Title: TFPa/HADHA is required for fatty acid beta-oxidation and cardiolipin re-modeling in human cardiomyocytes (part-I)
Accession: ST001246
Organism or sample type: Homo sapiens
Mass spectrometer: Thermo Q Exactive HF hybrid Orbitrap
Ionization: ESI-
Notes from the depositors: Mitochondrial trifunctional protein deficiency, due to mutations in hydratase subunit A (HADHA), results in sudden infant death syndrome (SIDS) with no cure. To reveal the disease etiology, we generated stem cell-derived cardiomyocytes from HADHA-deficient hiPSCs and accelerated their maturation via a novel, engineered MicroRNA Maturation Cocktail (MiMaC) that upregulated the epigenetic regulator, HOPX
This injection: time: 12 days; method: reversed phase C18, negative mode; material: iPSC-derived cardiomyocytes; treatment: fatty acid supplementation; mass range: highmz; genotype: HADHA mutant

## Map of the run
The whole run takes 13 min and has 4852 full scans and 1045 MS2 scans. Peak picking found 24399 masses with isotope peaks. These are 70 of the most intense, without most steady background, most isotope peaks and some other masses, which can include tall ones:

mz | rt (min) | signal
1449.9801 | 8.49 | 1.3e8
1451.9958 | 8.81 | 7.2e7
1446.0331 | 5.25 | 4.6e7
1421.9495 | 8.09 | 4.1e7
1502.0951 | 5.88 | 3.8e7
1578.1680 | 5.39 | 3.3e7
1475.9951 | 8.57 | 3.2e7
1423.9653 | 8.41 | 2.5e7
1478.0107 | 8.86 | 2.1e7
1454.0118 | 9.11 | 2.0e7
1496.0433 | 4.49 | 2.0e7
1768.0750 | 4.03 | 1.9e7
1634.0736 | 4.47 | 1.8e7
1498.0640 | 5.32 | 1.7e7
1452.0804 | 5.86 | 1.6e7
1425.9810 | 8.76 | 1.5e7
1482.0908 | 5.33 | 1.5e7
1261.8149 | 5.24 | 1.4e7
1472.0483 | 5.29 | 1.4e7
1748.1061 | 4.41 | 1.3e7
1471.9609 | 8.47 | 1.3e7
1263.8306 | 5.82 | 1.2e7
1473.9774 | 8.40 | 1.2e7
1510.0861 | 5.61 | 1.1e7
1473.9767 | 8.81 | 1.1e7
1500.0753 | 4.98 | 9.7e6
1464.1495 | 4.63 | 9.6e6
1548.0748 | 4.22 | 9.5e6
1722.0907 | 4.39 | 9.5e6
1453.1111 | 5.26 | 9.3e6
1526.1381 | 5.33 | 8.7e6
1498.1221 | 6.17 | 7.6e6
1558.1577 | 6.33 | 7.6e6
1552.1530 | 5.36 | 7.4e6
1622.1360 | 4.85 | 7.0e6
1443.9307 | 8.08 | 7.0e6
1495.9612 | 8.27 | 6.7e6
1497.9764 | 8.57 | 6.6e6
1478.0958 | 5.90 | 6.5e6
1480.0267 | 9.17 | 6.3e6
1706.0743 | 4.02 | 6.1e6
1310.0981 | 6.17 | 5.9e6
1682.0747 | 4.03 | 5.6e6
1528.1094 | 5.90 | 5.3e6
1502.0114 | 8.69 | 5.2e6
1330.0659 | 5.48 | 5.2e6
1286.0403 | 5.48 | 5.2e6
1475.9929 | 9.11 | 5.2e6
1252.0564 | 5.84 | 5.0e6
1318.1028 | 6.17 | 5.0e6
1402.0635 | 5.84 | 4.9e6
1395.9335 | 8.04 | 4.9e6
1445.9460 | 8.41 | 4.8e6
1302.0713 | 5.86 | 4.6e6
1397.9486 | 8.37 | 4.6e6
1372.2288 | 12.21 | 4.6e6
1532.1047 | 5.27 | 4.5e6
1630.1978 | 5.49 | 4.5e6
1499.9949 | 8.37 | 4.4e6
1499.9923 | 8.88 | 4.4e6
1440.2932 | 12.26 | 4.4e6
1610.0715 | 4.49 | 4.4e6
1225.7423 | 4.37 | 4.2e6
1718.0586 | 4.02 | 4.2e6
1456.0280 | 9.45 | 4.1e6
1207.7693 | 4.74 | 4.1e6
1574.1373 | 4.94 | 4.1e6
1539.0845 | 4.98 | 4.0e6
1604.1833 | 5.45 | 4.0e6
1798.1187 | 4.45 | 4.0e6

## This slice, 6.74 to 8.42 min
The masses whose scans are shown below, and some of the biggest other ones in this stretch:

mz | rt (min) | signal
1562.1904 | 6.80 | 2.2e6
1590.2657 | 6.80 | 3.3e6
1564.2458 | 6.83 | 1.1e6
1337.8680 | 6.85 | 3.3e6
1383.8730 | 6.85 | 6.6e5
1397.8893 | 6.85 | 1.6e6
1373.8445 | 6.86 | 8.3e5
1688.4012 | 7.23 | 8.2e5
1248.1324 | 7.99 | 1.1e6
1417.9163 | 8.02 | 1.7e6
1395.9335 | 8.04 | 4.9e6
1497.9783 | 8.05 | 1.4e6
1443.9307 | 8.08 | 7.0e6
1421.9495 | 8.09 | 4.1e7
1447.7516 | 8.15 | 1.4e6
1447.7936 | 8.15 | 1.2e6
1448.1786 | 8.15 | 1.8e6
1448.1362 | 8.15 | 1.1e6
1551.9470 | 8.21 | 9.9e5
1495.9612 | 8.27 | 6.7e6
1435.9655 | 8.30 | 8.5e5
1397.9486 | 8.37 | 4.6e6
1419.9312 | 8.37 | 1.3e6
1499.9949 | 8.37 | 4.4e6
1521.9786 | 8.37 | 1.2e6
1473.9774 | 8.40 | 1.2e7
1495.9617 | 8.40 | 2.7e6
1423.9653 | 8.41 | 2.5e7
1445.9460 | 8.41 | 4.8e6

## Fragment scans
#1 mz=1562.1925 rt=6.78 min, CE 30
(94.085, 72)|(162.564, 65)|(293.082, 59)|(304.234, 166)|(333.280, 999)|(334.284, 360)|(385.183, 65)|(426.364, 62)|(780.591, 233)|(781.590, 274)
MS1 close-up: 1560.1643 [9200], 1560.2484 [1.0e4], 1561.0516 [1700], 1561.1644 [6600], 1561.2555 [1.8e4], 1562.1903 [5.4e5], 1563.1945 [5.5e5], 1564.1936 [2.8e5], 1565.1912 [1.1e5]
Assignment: Ion formula probably C90H167N2O14P2-. Another ion of the same compound would help confirm this. Estimated probability 0.69.
Annotated peaks:
  333.280 = C22H37O2-

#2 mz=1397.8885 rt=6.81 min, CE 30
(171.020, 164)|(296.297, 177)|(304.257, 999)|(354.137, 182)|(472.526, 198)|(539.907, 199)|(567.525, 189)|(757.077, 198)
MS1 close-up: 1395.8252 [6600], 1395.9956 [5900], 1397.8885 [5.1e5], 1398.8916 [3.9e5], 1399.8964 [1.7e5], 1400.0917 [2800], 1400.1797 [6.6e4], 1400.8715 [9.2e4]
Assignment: Ion formula probably C70H129N2O25-. Another ion of the same compound would help confirm this. Much of the strong signal is not assigned to this ion.

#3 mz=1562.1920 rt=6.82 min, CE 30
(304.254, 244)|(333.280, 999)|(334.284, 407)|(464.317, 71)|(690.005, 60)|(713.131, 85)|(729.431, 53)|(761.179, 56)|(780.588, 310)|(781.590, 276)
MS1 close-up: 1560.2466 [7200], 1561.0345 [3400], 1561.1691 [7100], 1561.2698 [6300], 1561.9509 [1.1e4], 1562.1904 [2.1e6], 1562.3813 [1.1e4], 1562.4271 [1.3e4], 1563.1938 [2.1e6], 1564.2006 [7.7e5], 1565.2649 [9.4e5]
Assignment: A weak lead: PE O-40:4, C45H84NO7P, [2M-H]-. Another ion of the same compound would help confirm this. Estimated probability 0.68.
Annotated peaks:
  333.280 = C22H37O2-

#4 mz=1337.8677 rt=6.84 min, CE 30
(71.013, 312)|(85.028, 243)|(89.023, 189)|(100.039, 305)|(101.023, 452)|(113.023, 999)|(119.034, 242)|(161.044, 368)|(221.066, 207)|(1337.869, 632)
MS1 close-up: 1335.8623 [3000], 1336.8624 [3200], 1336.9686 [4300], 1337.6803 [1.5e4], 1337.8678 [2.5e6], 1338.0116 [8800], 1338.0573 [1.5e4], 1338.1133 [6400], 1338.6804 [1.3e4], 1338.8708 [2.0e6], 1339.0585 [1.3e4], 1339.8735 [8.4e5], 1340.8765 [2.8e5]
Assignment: Appears at about the same time as scan 2, and together they fit one molecule, C68H126N2O23, as [M+CH3COO]- there and [M-H]- here. That would make the ion C68H125N2O23-.

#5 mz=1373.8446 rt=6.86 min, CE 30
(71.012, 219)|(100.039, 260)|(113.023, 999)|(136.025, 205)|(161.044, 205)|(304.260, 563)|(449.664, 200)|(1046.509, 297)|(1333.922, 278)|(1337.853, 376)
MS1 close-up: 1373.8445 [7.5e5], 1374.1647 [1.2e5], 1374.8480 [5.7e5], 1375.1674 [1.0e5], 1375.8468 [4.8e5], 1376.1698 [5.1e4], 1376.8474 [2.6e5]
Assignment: Appears at about the same time as scan 2, and the two masses fit one molecule, C68H126N2O23, as [M+CH3COO]- there and [M+Cl]- here. That would make the ion C68H126ClN2O23-.

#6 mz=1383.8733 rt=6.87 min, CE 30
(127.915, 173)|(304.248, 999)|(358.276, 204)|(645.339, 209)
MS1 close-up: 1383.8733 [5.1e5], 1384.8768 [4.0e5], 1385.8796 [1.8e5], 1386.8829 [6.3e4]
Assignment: Comes out with scan 2, and the two masses fit one molecule, C68H126N2O23, as [M+CH3COO]- there and [M+HCOO]- here. So this ion is probably C69H127N2O25-.
Annotated peaks:
  304.248 = C16H34NO4-
  358.276 = C23H36NO2-

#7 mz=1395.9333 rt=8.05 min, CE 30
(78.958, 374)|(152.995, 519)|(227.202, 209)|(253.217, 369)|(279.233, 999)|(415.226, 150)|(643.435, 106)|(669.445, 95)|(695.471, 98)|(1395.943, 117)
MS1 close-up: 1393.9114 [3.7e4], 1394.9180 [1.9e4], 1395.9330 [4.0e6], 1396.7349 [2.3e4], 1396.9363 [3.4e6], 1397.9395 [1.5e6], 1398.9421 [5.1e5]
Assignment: Ion formula probably C77H137O17P2-. Estimated probability 0.53.
Annotated peaks:
  152.995 = C3H6O5P-
  227.202 = C14H27O2-
  253.217 = C16H29O2-
  279.233 = C18H31O2-
  1395.943 = C77H137O17P2- (precursor)

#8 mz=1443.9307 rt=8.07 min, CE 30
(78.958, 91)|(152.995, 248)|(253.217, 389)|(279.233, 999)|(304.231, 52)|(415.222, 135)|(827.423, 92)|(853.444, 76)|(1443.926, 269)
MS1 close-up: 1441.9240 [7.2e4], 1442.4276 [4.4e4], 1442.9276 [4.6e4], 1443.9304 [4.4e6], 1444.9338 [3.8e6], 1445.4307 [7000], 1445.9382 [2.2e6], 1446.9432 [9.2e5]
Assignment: Ion formula probably C79H138NaO17P2-. Another ion of the same compound would help confirm this. Estimated probability 0.79.
Annotated peaks:
  253.217 = C16H29O2-
  279.233 = C18H31O2-
  415.222 = C19H37NaO6P-
  1443.926 = C79H138NaO17P2- (precursor)

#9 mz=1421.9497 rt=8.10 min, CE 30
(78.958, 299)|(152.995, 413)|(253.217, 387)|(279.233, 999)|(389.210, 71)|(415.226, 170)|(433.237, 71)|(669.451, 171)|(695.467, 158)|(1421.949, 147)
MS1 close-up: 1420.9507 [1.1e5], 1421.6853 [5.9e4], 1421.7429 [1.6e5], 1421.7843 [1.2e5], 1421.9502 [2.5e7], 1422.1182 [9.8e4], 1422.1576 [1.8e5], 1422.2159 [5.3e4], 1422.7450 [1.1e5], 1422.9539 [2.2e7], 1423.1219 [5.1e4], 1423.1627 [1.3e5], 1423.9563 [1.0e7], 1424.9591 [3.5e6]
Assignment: Ion C79H139O17P2-, likely [M-H]- of C79H140O17P2; structure open. Estimated probability 0.73. Class: Glycerophospholipids.
Annotated peaks:
  152.995 = C3H6O5P-
  253.217 = C16H29O2-
  279.233 = C18H31O2-
  389.210 = C19H34O6P-
  1421.949 = C79H139O17P2- (precursor)

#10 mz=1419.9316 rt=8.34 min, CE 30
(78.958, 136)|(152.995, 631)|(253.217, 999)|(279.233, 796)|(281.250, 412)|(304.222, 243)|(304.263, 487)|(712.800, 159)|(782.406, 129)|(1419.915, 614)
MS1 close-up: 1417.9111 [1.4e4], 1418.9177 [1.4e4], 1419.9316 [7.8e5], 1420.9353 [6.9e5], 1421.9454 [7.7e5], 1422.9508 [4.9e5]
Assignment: A weak lead: CL 68:5, C77H140O17P2, [M+Na-2H]-. Another ion of the same compound would help confirm this. Estimated probability 0.50.
Annotated peaks:
  253.217 = C16H29O2-
  279.233 = C18H31O2-
  1419.915 = C77H138NaO17P2- (precursor)

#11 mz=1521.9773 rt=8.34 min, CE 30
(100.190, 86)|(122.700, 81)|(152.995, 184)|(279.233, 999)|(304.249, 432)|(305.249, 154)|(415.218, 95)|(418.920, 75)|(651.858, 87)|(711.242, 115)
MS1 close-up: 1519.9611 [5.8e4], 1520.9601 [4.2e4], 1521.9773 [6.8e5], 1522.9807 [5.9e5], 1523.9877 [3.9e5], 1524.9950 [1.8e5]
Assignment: A weak lead: CL 76:10, C85H146O17P2, [M+Na-2H]-. Another ion of the same compound would help confirm this. Estimated probability 0.69.
Annotated peaks:
  279.233 = C18H31O2-

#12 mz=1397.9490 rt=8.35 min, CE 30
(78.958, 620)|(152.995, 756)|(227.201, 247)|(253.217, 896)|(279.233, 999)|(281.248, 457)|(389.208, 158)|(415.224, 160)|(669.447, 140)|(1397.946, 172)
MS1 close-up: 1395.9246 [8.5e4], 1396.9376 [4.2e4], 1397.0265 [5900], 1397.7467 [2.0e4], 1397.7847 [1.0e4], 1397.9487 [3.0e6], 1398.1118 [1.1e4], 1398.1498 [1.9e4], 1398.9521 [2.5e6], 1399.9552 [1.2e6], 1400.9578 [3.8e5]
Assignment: Appears at about the same time as scan 10, and the two masses fit one molecule, C77H140O17P2, as [M+Na-2H]- there and [M-H]- here. A weak lead: CL 68:5, C77H140O17P2, [M-H]-. Estimated probability 0.54.
Annotated peaks:
  152.995 = C3H6O5P-
  227.201 = C14H27O2-
  253.217 = C16H29O2-
  279.233 = C18H31O2-
  389.208 = C19H34O6P-
  415.224 = C21H36O6P-
  1397.946 = C77H139O17P2- (precursor)

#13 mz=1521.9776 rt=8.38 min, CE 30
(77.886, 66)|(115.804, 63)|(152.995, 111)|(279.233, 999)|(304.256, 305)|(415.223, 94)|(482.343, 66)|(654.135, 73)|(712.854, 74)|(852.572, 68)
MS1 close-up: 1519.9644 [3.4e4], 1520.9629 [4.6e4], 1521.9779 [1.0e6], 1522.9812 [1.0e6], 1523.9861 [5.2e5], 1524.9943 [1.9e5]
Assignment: Ion formula probably C85H144NaO17P2-. Another ion of the same compound would help confirm this. Estimated probability 0.73.
Annotated peaks:
  279.233 = C18H31O2-

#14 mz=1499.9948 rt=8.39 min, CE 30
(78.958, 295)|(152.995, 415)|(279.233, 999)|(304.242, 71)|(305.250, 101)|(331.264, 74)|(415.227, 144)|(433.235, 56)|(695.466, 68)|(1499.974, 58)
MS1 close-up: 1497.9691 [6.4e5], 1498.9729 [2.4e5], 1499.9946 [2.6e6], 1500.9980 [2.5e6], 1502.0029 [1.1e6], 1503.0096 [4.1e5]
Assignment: Elutes with scan 11, and the two masses fit one molecule, C85H146O17P2, as [M+Na-2H]- there and [M-H]- here. A weak lead: CL 76:10, C85H146O17P2, [M-H]-. This scan alone may not settle the call. Estimated probability 0.69.
Annotated peaks:
  152.995 = C3H6O5P-
  279.233 = C18H31O2-
  331.264 = C22H35O2-
  433.235 = C21H38O7P-

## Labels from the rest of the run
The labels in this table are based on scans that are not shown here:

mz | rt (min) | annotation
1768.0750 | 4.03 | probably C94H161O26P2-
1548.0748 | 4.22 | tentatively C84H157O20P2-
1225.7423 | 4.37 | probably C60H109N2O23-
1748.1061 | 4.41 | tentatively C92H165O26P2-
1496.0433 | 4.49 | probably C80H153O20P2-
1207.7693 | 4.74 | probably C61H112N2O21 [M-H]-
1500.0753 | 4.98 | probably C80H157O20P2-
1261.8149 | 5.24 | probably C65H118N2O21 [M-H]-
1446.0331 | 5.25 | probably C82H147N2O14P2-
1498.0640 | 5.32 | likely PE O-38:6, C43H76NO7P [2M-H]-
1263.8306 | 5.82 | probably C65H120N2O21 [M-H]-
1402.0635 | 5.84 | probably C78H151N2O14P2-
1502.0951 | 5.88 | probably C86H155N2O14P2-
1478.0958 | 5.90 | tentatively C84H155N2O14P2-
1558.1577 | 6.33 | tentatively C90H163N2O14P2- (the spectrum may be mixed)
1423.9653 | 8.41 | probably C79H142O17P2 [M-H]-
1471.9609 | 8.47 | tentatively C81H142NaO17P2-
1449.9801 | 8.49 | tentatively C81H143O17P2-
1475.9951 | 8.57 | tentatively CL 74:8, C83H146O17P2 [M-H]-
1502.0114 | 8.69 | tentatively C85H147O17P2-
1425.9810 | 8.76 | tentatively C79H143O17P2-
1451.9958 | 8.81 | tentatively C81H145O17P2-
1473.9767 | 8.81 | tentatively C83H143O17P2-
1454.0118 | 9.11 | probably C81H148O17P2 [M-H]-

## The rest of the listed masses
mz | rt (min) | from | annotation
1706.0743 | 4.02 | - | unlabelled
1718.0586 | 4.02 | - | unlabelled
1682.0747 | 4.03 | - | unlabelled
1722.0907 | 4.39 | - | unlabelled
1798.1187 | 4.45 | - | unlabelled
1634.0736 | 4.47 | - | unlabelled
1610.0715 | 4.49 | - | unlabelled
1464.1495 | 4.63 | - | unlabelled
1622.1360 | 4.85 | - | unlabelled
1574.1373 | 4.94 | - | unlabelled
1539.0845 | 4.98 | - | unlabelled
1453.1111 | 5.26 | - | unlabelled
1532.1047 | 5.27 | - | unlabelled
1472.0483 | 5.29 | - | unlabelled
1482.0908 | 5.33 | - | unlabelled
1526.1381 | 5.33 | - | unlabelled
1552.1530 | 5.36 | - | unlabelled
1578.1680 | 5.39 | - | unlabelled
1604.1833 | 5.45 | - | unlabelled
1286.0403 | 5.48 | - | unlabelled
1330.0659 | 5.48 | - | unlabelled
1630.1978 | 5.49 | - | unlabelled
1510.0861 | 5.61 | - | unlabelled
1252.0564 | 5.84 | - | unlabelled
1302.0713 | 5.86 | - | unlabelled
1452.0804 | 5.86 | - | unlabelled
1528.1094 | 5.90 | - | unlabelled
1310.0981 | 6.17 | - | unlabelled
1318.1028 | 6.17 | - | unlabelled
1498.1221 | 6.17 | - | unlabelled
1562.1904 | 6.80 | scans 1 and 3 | tentatively PE O-40:4, C45H84NO7P [2M-H]-
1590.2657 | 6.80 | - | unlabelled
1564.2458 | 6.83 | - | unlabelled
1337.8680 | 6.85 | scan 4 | tentatively C68H125N2O23-, which with 1383.8730, 1397.8893 and 1373.8445 fits [M-H]- of C68H126N2O23
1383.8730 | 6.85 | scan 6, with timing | probably [M+HCOO]- of the molecule that gives 1337.8680 (tentatively C68H126N2O23)
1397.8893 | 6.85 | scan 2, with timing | probably [M+CH3COO]- of the molecule that gives 1337.8680 (tentatively C68H126N2O23)
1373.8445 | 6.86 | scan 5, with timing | probably [M+Cl]- of the molecule that gives 1337.8680 (tentatively C68H126N2O23)
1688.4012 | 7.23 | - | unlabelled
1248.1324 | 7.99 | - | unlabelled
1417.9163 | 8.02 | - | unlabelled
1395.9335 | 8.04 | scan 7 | tentatively C77H137O17P2-
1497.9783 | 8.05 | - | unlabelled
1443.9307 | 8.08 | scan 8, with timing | probably [M+Na-2H]- of the molecule that gives 1421.9495 (C79H140O17P2)
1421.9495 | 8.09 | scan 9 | probably C79H140O17P2 [M-H]-
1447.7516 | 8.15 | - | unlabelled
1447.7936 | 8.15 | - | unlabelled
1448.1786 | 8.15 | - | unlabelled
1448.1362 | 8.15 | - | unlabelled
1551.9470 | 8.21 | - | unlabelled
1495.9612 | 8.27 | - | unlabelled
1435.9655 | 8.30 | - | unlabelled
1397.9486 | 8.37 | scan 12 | tentatively CL 68:5, C77H140O17P2 [M-H]-
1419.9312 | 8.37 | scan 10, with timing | probably [M+Na-2H]- of the molecule that gives 1397.9486 (tentatively CL 68:5)
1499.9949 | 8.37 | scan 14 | tentatively CL 76:10, C85H146O17P2 [M-H]-
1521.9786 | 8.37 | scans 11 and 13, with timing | probably [M+Na-2H]- of the molecule that gives 1499.9949 (tentatively CL 76:10)
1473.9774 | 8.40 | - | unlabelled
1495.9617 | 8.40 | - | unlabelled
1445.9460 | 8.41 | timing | probably [M+Na-2H]- of the molecule that gives 1423.9653 (C79H142O17P2)
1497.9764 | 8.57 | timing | probably [M+Na-2H]- of the molecule that gives 1475.9951 (tentatively CL 74:8)
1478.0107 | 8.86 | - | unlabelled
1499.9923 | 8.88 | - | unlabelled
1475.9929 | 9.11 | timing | probably [M+Na-2H]- of the molecule that gives 1454.0118 (C81H148O17P2)
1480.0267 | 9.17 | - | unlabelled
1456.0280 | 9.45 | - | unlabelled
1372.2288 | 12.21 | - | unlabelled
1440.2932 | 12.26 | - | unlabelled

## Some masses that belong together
- At 6.85 min, 4 masses probably come from one molecule, C68H126N2O23: 1337.8680 [M-H]-, 1383.8730 [M+HCOO]-, 1397.8893 [M+CH3COO]- and 1373.8445 [M+Cl]-.
- At 8.09 min, 2 masses probably come from one molecule, C79H140O17P2: 1421.9495 [M-H]- and 1443.9307 [M+Na-2H]-.
- At 8.37 min, 2 masses probably come from one molecule, tentatively CL 68:5 (C77H140O17P2): 1397.9486 [M-H]- and 1419.9312 [M+Na-2H]-.
- At 8.37 min, 2 masses probably come from one molecule, tentatively CL 76:10 (C85H146O17P2): 1499.9949 [M-H]- and 1521.9786 [M+Na-2H]-.
- At 8.41 min, 2 masses probably come from one molecule, C79H142O17P2: 1423.9653 [M-H]- and 1445.9460 [M+Na-2H]-.
- At 8.57 min, 2 masses probably come from one molecule, tentatively CL 74:8 (C83H146O17P2): 1475.9951 [M-H]- and 1497.9764 [M+Na-2H]-.
- At 9.11 min, 2 masses probably come from one molecule, C81H148O17P2: 1454.0118 [M-H]- and 1475.9929 [M+Na-2H]-.